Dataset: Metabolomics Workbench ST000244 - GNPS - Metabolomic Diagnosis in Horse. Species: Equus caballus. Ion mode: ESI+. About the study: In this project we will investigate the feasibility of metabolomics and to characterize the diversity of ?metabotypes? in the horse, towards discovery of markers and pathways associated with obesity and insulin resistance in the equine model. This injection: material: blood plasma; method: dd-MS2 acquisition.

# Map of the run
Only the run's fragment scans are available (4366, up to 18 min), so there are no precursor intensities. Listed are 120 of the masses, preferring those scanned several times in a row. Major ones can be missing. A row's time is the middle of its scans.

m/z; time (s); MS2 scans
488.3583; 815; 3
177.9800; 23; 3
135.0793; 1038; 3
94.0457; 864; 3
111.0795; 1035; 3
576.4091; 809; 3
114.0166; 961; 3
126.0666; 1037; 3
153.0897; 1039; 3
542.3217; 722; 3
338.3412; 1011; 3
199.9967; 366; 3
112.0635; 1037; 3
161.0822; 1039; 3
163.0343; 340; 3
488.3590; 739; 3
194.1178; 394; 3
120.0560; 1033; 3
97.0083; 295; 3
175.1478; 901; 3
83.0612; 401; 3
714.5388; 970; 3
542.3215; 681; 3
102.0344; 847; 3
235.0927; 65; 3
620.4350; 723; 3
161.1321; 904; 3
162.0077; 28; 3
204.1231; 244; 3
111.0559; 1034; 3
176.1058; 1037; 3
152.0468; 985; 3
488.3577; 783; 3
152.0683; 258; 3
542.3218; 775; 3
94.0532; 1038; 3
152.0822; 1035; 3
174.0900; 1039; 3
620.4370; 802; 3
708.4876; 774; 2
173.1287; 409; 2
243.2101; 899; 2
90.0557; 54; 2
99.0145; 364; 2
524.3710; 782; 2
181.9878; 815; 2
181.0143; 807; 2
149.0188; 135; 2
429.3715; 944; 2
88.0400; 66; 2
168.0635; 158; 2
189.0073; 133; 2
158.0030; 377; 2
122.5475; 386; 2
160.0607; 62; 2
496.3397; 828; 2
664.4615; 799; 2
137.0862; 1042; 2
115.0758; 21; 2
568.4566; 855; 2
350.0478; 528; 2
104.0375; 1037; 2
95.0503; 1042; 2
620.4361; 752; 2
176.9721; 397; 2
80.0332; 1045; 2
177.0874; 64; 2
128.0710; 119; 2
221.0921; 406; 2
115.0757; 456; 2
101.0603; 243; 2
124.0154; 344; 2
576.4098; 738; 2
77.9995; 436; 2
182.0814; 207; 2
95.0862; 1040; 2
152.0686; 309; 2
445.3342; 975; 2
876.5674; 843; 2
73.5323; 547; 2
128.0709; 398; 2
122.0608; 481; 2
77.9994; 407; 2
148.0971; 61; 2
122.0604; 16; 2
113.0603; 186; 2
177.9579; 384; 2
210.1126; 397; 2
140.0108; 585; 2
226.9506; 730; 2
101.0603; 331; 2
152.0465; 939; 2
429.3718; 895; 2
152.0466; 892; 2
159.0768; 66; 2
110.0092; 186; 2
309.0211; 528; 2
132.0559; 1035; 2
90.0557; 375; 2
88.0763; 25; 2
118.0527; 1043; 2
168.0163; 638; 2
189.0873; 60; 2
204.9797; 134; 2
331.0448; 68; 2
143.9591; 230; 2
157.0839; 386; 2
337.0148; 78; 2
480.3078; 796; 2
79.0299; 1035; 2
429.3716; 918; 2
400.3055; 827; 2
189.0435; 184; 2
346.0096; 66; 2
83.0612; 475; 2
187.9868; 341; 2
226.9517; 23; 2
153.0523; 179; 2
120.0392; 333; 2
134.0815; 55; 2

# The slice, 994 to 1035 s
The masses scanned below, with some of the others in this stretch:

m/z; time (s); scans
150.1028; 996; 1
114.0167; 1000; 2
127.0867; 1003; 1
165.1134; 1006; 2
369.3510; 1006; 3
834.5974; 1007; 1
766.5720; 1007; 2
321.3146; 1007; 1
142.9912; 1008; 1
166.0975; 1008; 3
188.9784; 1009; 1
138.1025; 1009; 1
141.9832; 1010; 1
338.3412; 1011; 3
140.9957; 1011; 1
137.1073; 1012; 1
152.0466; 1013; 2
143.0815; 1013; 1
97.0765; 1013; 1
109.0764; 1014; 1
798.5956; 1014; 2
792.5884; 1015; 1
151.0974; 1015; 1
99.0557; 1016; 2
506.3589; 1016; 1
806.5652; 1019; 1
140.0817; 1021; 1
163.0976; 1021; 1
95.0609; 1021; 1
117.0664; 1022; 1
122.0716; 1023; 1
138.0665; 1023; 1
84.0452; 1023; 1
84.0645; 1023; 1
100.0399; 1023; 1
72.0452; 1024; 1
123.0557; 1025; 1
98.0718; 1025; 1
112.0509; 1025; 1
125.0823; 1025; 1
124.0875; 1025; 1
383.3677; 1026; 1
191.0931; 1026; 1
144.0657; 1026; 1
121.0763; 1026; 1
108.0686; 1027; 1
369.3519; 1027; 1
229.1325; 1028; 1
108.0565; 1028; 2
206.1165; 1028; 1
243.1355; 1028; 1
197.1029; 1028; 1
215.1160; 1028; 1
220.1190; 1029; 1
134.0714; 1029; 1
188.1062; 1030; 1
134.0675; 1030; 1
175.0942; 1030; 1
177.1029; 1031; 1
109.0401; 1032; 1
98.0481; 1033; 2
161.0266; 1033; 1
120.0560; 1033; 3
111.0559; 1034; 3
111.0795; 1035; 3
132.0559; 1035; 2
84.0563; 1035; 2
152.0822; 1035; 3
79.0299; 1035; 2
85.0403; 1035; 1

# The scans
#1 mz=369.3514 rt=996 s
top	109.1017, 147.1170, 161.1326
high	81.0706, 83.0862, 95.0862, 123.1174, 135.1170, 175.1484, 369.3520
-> Composition C27H45+; not identified further.
Peak formulas, by exact mass:
  81.0706: C6H9+
  83.0862: C6H11+
  95.0862: C7H11+
  109.1017: C8H13+
  123.1174: C9H15+
  135.1170: C10H15+
  147.1170: C11H15+
  161.1326: C12H17+
  175.1484: C13H19+
  369.3520: precursor

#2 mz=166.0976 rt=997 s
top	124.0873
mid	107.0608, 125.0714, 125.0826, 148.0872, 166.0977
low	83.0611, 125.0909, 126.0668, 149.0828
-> Likely formula C8H11N3O ([M+H]+, ion C8H12N3O+).
Candidates for C8H11N3O [M+H]+, with the chance of each:
  0.09 N-(2,5-dimethylpyrimidin-4-yl)acetamide, CC(=O)Nc1nc(C)ncc1C (in silico)
  0.04 CC(=O)Nc1cnc(C)nc1C (in silico)
  0.04 CC(=O)Nc1nc(C)cnc1C (in silico)
  0.83 something else
Peak formulas, by exact mass:
  83.0611: C4H7N2+ loss of C4H5NO
  107.0608: C6H7N2+ loss of C2H5NO
  124.0873: C6H10N3+ loss of C2H2O
  125.0714: C6H9N2O+ loss of C2H3N
  148.0872: C8H10N3+ loss of H2O
  166.0977: precursor

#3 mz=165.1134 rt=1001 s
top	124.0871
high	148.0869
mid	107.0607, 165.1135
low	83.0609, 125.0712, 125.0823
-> Composition C8H13N4+; not identified further.
Peak formulas, by exact mass:
  83.0609: C4H7N2+ loss of C4H6N2
  107.0607: C6H7N2+ loss of C2H6N2
  124.0871: C6H10N3+ loss of C2H3N
  125.0823: C5H9N4+ loss of C3H4
  148.0869: C8H10N3+ loss of NH3
  165.1135: precursor

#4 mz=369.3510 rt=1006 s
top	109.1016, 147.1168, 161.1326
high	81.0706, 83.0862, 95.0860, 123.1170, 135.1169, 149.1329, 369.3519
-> Composition C27H45+; not identified further. Class: Steroids and steroid derivatives.
Peak formulas, by exact mass:
  81.0706: C6H9+
  83.0862: C6H11+
  95.0860: C7H11+
  109.1016: C8H13+
  123.1170: C9H15+
  135.1169: C10H15+
  147.1168: C11H15+
  149.1329: C11H17+
  161.1326: C12H17+
  369.3519: precursor

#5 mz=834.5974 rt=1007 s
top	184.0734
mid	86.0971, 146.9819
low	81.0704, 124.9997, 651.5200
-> [M+H]+ of PC 40:6, C48H84NO8P.
Peak formulas, by exact mass:
  86.0971: C5H12N+
  124.9997: C2H6O4P+
  184.0734: C5H15NO4P+

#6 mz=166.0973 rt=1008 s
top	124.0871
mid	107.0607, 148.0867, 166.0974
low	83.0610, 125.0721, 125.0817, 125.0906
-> Likely formula C8H11N3O ([M+H]+, ion C8H12N3O+).
Candidates for C8H11N3O [M+H]+, with the chance of each:
  0.09 N-(2,5-dimethylpyrimidin-4-yl)acetamide, CC(=O)Nc1nc(C)ncc1C (in silico)
  0.04 CC(=O)Nc1cnc(C)nc1C (in silico)
  0.04 CC(=O)Nc1nc(C)cnc1C (in silico)
  0.83 something else
Peak formulas, by exact mass:
  83.0610: C4H7N2+ loss of C4H5NO
  107.0607: C6H7N2+ loss of C2H5NO
  124.0871: C6H10N3+ loss of C2H2O
  125.0721: C6H9N2O+ loss of C2H3N
  148.0867: C8H10N3+ loss of H2O
  166.0974: precursor

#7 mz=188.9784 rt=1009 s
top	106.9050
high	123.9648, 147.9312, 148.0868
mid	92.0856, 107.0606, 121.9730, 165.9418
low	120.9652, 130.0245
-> Likely inorganic or metal-containing ion.

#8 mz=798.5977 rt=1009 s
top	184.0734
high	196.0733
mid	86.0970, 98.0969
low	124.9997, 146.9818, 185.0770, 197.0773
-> Likely formula C45H84NO8P ([M+H]+, ion C45H85NO8P+).
Peak formulas, by exact mass:
  86.0970: C5H12N+
  98.0969: C6H12N+
  184.0734: C5H15NO4P+
  196.0733: C6H15NO4P+

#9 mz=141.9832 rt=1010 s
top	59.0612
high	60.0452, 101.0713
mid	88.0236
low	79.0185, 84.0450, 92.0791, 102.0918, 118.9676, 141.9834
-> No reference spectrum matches. No formula scored well. Fragments with one fitting formula: 79.0185 C5H3O+.

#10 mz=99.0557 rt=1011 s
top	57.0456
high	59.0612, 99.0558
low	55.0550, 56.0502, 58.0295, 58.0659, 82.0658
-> Likely formula C4H6N2O ([M+H]+, ion C4H7N2O+).
Candidates for C4H6N2O [M+H]+, with the chance of each:
  0.15 3,5-dimethyl-1,2,4-oxadiazole, Cc1noc(C)n1
  0.85 something else
Peak formulas, by exact mass:
  56.0502: C3H6N+ loss of HNCO
  57.0456: C2H5N2+ loss of C2H2O
  99.0558: precursor

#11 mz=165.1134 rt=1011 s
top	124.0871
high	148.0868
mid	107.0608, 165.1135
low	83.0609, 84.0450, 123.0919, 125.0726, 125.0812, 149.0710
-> Composition C8H13N4+; not identified further.
Peak formulas, by exact mass:
  83.0609: C4H7N2+ loss of C4H6N2
  107.0608: C6H7N2+ loss of C2H6N2
  124.0871: C6H10N3+ loss of C2H3N
  148.0868: C8H10N3+ loss of NH3
  165.1135: precursor

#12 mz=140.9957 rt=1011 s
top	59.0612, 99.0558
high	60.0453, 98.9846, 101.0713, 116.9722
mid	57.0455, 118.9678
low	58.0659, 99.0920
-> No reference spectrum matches. No formula scored well. Mass differences fit C2H2O to 98.9846.

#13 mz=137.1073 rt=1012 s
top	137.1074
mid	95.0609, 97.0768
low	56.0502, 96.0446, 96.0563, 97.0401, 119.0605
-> Likely formula C8H12N2 ([M+H]+, ion C8H13N2+). This scan alone may not settle the call.
Candidates for C8H12N2 [M+H]+, with the chance of each:
  0.08 3,5-dimethyl-1-prop-2-enylpyrazole, C=CCn1nc(C)cc1C
  0.03 2-Methyl-3-propylpyrazine, CCCc1nccnc1C
  0.03 2,4-dimethyl-1-prop-1-en-2-ylimidazole, C=C(C)n1cc(C)nc1C
  0.86 something else
Peak formulas, by exact mass:
  56.0502: C3H6N+ loss of C5H7N
  95.0609: C5H7N2+ loss of C3H6
  97.0768: C5H9N2+ loss of C3H4
  137.1074: precursor

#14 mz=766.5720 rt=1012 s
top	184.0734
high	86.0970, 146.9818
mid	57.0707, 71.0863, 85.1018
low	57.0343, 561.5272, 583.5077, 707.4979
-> Best ion formula, uncertain: C44H81NO7P+. Class: Glycerophospholipids.
Peak formulas, by exact mass:
  57.0343: C3H5O+
  57.0707: C4H9+
  71.0863: C5H11+
  85.1018: C6H13+
  86.0970: C5H12N+
  184.0734: C5H15NO4P+
  561.5272: C37H69O3+
  583.5077: C39H67O3+

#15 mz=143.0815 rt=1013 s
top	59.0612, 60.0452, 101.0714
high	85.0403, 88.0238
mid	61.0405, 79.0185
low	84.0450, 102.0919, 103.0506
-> Likely formula C6H10N2O2 ([M+H]+, ion C6H11N2O2+).
Candidates for C6H10N2O2 [M+H]+, with the chance of each:
  0.10 CC(=O)N=C(C)NC(C)=O (in silico)
  0.90 something else
Peak formulas, by exact mass:
  59.0612: C2H7N2+ loss of C4H4O2
  60.0452: C2H6NO+ loss of C4H5NO
  79.0185: C5H3O+
  84.0450: C4H6NO+ loss of C2H5NO
  85.0403: C3H5N2O+ loss of C3H6O
  101.0714: C4H9N2O+ loss of C2H2O
  103.0506: C3H7N2O2+ loss of C3H4

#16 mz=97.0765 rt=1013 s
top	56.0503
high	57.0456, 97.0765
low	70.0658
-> Composition C5H9N2+; not identified further.
Peak formulas, by exact mass:
  56.0503: C3H6N+ loss of C2H3N
  57.0456: C2H5N2+ loss of C3H4
  70.0658: C4H8N+ loss of HCN
  97.0765: precursor

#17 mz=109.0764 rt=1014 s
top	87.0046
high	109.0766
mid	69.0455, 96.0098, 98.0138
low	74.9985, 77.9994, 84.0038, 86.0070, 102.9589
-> Best ion formula, uncertain: C6H9N2+. This spectrum alone may not be enough to confirm it. Some main peaks are unassigned, so the spectrum may be mixed.

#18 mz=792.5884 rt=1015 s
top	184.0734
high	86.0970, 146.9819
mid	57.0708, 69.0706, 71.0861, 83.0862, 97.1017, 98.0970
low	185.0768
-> Probably PC O-38:6, C46H82NO7P, as [M+H]+.
Peak formulas, by exact mass:
  57.0708: C4H9+
  69.0706: C5H9+
  71.0861: C5H11+
  83.0862: C6H11+
  86.0970: C5H12N+
  97.1017: C7H13+
  98.0970: C6H12N+
  184.0734: C5H15NO4P+

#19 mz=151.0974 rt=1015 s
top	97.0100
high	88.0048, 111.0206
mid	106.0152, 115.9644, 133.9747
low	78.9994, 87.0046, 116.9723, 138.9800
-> Composition C6H15O4+; not identified further. Some main peaks are unassigned, so the spectrum may be mixed.

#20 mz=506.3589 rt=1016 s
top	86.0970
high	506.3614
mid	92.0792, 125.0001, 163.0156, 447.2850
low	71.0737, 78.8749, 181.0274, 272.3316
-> Composition C26H53NO6P+; not identified further. Class: Glycerophospholipids.
Peak formulas, by exact mass:
  86.0970: C5H12N+
  125.0001: C2H6O4P+
  163.0156: C5H8O4P+
  181.0274: C5H10O5P+
  506.3614: precursor

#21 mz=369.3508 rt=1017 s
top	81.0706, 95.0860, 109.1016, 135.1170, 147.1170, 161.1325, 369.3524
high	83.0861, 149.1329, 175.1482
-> Composition C27H45+; not identified further. Class: Steroids and steroid derivatives.
Peak formulas, by exact mass:
  81.0706: C6H9+
  83.0861: C6H11+
  95.0860: C7H11+
  109.1016: C8H13+
  135.1170: C10H15+
  147.1170: C11H15+
  149.1329: C11H17+
  161.1325: C12H17+
  175.1482: C13H19+
  369.3524: precursor

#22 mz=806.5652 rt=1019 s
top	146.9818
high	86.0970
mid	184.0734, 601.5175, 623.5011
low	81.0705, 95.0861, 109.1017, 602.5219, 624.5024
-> Likely formula C44H82NO8P ([M+Na]+, ion C44H82NNaO8P+). Class: Glycerophospholipids.
Peak formulas, by exact mass:
  81.0705: C6H9+
  86.0970: C5H12N+
  95.0861: C7H11+
  109.1017: C8H13+
  146.9818: C2H5NaO4P+

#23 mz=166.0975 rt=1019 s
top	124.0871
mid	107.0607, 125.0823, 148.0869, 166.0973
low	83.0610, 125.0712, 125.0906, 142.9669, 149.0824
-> Likely formula C8H11N3O ([M+H]+, ion C8H12N3O+).
Candidates for C8H11N3O [M+H]+, with the chance of each:
  0.09 N-(2,5-dimethylpyrimidin-4-yl)acetamide, CC(=O)Nc1nc(C)ncc1C (in silico)
  0.04 CC(=O)Nc1cnc(C)nc1C (in silico)
  0.04 CC(=O)Nc1nc(C)cnc1C (in silico)
  0.83 something else
Peak formulas, by exact mass:
  83.0610: C4H7N2+ loss of C4H5NO
  107.0607: C6H7N2+ loss of C2H5NO
  124.0871: C6H10N3+ loss of C2H2O
  125.0712: C6H9N2O+ loss of C2H3N
  148.0869: C8H10N3+ loss of H2O
  166.0973: precursor

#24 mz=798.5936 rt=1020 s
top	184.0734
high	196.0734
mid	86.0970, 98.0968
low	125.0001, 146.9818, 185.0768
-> Best ion formula, uncertain: C45H85NO8P+.
Peak formulas, by exact mass:
  86.0970: C5H12N+
  98.0968: C6H12N+
  184.0734: C5H15NO4P+
  196.0734: C6H15NO4P+

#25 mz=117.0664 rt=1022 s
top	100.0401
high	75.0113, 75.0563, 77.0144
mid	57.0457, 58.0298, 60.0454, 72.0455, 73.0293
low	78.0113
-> Likely formula C4H8N2O2 ([M+H]+, ion C4H9N2O2+). Class: Carboxylic acids and derivatives.
Candidates for C4H8N2O2 [M+H]+, with the chance of each:
  0.13 N-acetyl-2-aminoacetamide, CC(=O)NC(=O)CN
  0.87 something else
Peak formulas, by exact mass:
  57.0457: C2H5N2+ loss of C2H4O2
  58.0298: C2H4NO+ loss of C2H5NO
  60.0454: C2H6NO+ loss of C2H3NO
  72.0455: C3H6NO+ loss of CH3NO
  73.0293: C3H5O2+ loss of CH4N2
  75.0563: C2H7N2O+ loss of C2H2O
  100.0401: C4H6NO2+ loss of NH3

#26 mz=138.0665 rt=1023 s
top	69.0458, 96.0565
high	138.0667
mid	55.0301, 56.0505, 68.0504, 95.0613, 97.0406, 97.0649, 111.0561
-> Likely formula C6H7N3O ([M+H]+, ion C6H8N3O+).
Candidates for C6H7N3O [M+H]+, with the chance of each:
  0.14 N,N-bis(cyanomethyl)acetamide, CC(=O)N(CC#N)CC#N
  0.04 2-[cyanomethyl(2-oxoethyl)amino]acetonitrile, N#CCN(CC#N)CC=O
  0.82 something else
Peak formulas, by exact mass:
  55.0301: C2H3N2+ loss of C4H5NO
  56.0505: C3H6N+ loss of C3H2N2O
  68.0504: C4H6N+ loss of C2H2N2O
  69.0458: C3H5N2+ loss of C3H3NO
  95.0613: C5H7N2+ loss of HNCO
  96.0565: C4H6N3+ loss of C2H2O
  97.0406: C4H5N2O+ loss of C2H3N
  111.0561: C5H7N2O+ loss of HCN
  138.0667: precursor

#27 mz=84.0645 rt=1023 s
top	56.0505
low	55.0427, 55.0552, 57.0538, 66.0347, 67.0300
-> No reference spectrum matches. No formula scored well.

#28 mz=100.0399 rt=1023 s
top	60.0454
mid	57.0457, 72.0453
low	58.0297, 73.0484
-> Comes out with scan 25, and together they fit one molecule, C4H8N2O2, as [M+H]+ there and [M+H-NH3]+ here. The ion is then C4H6NO2+.
Peak formulas, by exact mass:
  72.0453: C3H6NO+ loss of CO

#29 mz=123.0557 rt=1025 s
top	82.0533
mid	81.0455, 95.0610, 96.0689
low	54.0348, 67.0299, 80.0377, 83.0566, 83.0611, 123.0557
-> Composition C6H7N2O+; not identified further.
Peak formulas, by exact mass:
  54.0348: C3H4N+ loss of C3H3NO
  81.0455: C4H5N2+ loss of C2H2O
  95.0610: C5H7N2+ loss of CO
  123.0557: precursor

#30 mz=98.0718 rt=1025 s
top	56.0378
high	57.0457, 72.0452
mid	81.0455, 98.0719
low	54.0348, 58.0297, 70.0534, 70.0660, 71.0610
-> Composition C4H8N3+; not identified further.
Peak formulas, by exact mass:
  54.0348: C3H4N+ loss of CH4N2
  57.0457: C2H5N2+ loss of C2H3N
  81.0455: C4H5N2+ loss of NH3
  98.0719: precursor

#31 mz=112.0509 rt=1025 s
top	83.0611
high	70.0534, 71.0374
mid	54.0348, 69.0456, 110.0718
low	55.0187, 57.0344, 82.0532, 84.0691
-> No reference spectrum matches. No formula scored well. Mass differences fit HNCO to 69.0456. Fragments with one fitting formula: 69.0456 C3H5N2+, 54.0348 C3H4N+.

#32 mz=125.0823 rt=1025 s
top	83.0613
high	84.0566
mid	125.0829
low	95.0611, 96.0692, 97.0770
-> Composition C5H9N4+; not identified further.
Peak formulas, by exact mass:
  83.0613: C4H7N2+ loss of CH2N2
  84.0566: C3H6N3+ loss of C2H3N
  125.0829: precursor

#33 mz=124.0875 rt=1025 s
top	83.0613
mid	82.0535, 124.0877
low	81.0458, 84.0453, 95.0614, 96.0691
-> Composition C6H10N3+; not identified further.
Peak formulas, by exact mass:
  83.0613: C4H7N2+ loss of C2H3N
  124.0877: precursor

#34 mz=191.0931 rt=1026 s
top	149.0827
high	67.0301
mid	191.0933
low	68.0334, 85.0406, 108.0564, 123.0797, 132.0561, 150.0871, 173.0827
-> Likely formula C9H10N4O ([M+H]+, ion C9H11N4O+). Class: Organonitrogen compounds.
Candidates for C9H10N4O [M+H]+, with the chance of each:
  0.13 CC(=O)Nc1nc(C)c(C#N)c(C)n1 (in silico)
  0.03 CC(=O)Nc1nc(C)nc(C)c1C#N (in silico)
  0.84 something else
Peak formulas, by exact mass:
  67.0301: C3H3N2+
  85.0406: C3H5N2O+
  108.0564: C5H6N3+ loss of C4H5NO
  132.0561: C7H6N3+ loss of C2H5NO
  149.0827: C7H9N4+ loss of C2H2O
  173.0827: C9H9N4+ loss of H2O
  191.0933: precursor

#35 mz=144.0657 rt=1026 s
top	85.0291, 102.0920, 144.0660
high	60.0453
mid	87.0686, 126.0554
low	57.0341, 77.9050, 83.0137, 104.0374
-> Likely formula C6H9NO3 ([M+H]+, ion C6H10NO3+).
Peak formulas, by exact mass:
  57.0341: C3H5O+ loss of C3H5NO2
  60.0453: C2H6NO+ loss of C4H4O2
  83.0137: C4H3O2+ loss of C2H7NO
  85.0291: C4H5O2+ loss of C2H5NO
  126.0554: C6H8NO2+ loss of H2O
  144.0660: precursor

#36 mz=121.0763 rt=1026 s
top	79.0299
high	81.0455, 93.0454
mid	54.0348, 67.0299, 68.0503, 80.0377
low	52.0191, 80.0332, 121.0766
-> Likely formula C7H8N2 ([M+H]+, ion C7H9N2+).
Peak formulas, by exact mass:
  52.0191: C3H2N+ loss of C4H7N
  54.0348: C3H4N+ loss of C4H5N
  67.0299: C3H3N2+ loss of C4H6
  68.0503: C4H6N+ loss of C3H3N
  79.0299: C4H3N2+ loss of C3H6
  80.0377: C4H4N2+•
  81.0455: C4H5N2+ loss of C3H4
  93.0454: C5H5N2+ loss of C2H4
  121.0766: precursor

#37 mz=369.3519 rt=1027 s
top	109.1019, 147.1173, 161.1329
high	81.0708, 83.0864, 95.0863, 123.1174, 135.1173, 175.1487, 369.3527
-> Composition C27H45+; not identified further. Class: Steroids and steroid derivatives.
Peak formulas, by exact mass:
  81.0708: C6H9+
  83.0864: C6H11+
  95.0863: C7H11+
  109.1019: C8H13+
  123.1174: C9H15+
  135.1173: C10H15+
  147.1173: C11H15+
  161.1329: C12H17+
  175.1487: C13H19+
  369.3527: precursor

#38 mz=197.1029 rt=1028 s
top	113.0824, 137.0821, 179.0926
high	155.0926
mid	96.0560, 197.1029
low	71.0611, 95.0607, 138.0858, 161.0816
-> Likely formula C8H12N4O2 ([M+H]+, ion C8H13N4O2+).
Peak formulas, by exact mass:
  96.0560: C4H6N3+
  113.0824: C4H9N4+ loss of C4H4O2
  137.0821: C6H9N4+ loss of C2H4O2
  155.0926: C6H11N4O+ loss of C2H2O
  179.0926: C8H11N4O+ loss of H2O
  197.1029: precursor

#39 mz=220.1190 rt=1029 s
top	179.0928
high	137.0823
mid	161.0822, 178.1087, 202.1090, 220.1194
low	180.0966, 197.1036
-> Best ion formula, uncertain: C10H14N5O+.
Peak formulas, by exact mass:
  137.0823: C6H9N4+ loss of C4H5NO
  161.0822: C8H9N4+ loss of C2H5NO
  178.1087: C8H12N5+ loss of C2H2O
  179.0928: C8H11N4O+ loss of C2H3N
  202.1090: C10H12N5+ loss of H2O
  220.1194: precursor

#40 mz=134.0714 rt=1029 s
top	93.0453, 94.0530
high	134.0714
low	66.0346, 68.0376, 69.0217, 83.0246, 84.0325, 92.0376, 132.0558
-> Composition C7H8N3+; not identified further.
Peak formulas, by exact mass:
  93.0453: C5H5N2+ loss of C2H3N
  94.0530: C5H6N2+•
  134.0714: precursor

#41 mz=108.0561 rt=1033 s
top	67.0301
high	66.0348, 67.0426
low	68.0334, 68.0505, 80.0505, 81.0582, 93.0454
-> Composition C5H6N3+; not identified further.
Peak formulas, by exact mass:
  66.0348: C4H4N+ loss of CH2N2
  67.0301: C3H3N2+ loss of C2H3N
  68.0505: C4H6N+ loss of CN2

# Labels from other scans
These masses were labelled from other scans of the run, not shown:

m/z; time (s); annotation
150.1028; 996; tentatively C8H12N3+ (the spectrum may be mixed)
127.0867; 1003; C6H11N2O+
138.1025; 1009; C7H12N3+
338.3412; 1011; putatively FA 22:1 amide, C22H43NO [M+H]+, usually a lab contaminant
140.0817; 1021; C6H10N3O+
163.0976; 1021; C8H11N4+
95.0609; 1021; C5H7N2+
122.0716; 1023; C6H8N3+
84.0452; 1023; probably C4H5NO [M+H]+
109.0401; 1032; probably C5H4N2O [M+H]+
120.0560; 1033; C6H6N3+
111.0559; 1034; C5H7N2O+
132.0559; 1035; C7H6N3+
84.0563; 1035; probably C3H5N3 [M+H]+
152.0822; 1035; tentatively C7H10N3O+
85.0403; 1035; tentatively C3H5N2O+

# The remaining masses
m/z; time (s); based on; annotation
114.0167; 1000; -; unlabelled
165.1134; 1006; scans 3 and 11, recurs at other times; C8H13N4+ (perhaps background, or a peak's tail)
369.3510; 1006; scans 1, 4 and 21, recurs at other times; C27H45+ (perhaps background, or a peak's tail)
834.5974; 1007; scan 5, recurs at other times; PC 40:6, C48H84NO8P [M+H]+ (perhaps background, or a peak's tail)
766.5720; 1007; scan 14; tentatively C44H81NO7P+
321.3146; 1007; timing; probably [M+H-NH3]+ of the molecule that gives 338.3412 (putatively FA 22:1 amide), usually a lab contaminant
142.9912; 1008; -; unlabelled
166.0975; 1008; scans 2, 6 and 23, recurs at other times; probably C8H11N3O [M+H]+ (perhaps background, or a peak's tail)
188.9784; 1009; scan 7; probably an inorganic or metal-containing ion
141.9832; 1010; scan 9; unlabelled
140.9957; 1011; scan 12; unlabelled
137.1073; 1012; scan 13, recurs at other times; probably C8H12N2 [M+H]+ (perhaps background, or a peak's tail)
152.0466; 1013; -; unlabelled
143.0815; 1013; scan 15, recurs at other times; probably C6H10N2O2 [M+H]+ (perhaps background, or a peak's tail)
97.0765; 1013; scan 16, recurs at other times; C5H9N2+ (perhaps background, or a peak's tail)
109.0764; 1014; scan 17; tentatively C6H9N2+ (the spectrum may be mixed)
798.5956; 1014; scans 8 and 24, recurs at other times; probably C45H84NO8P [M+H]+ (perhaps background, or a peak's tail)
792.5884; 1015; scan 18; likely PC O-38:6, C46H82NO7P [M+H]+
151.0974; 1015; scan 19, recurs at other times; probably C6H15O4+ (the spectrum may be mixed) (perhaps background, or a peak's tail)
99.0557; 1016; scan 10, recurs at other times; probably C4H6N2O [M+H]+ (perhaps background, or a peak's tail)
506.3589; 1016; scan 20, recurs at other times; C26H53NO6P+ (perhaps background, or a peak's tail)
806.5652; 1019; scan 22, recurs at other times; probably C44H82NO8P [M+Na]+ (perhaps background, or a peak's tail)
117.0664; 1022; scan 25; probably C4H8N2O2 [M+H]+
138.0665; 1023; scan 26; probably C6H7N3O [M+H]+
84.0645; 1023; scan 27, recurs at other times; unlabelled (perhaps background, or a peak's tail)
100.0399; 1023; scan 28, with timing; probably [M+H-NH3]+ of the molecule that gives 117.0664 (C4H8N2O2)
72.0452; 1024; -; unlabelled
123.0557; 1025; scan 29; C6H7N2O+
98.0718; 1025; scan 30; C4H8N3+
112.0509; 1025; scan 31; unlabelled
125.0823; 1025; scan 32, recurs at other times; C5H9N4+ (perhaps background, or a peak's tail)
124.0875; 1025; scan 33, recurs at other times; C6H10N3+ (perhaps background, or a peak's tail)
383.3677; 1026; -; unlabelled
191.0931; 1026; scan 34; probably C9H10N4O [M+H]+
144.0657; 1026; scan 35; probably C6H9NO3 [M+H]+
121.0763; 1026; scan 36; probably C7H8N2 [M+H]+
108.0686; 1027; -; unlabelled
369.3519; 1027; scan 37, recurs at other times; C27H45+ (perhaps background, or a peak's tail)
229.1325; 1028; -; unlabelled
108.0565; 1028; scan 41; C5H6N3+
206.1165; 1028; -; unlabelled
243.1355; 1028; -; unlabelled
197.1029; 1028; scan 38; probably C8H12N4O2 [M+H]+
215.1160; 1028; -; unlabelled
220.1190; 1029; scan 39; tentatively C10H14N5O+
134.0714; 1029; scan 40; C7H8N3+
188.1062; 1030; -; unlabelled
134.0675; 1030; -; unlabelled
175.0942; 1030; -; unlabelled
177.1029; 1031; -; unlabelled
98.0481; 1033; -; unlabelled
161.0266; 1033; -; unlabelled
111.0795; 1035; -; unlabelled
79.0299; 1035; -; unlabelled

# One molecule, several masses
- At 1011 s, 2 masses probably come from one molecule, putatively FA 22:1 amide (C22H43NO), usually a lab contaminant: 338.3412 [M+H]+ and 321.3146 [M+H-NH3]+.
- At 1022 s, 2 masses probably come from one molecule, C4H8N2O2: 117.0664 [M+H]+ and 100.0399 [M+H-NH3]+.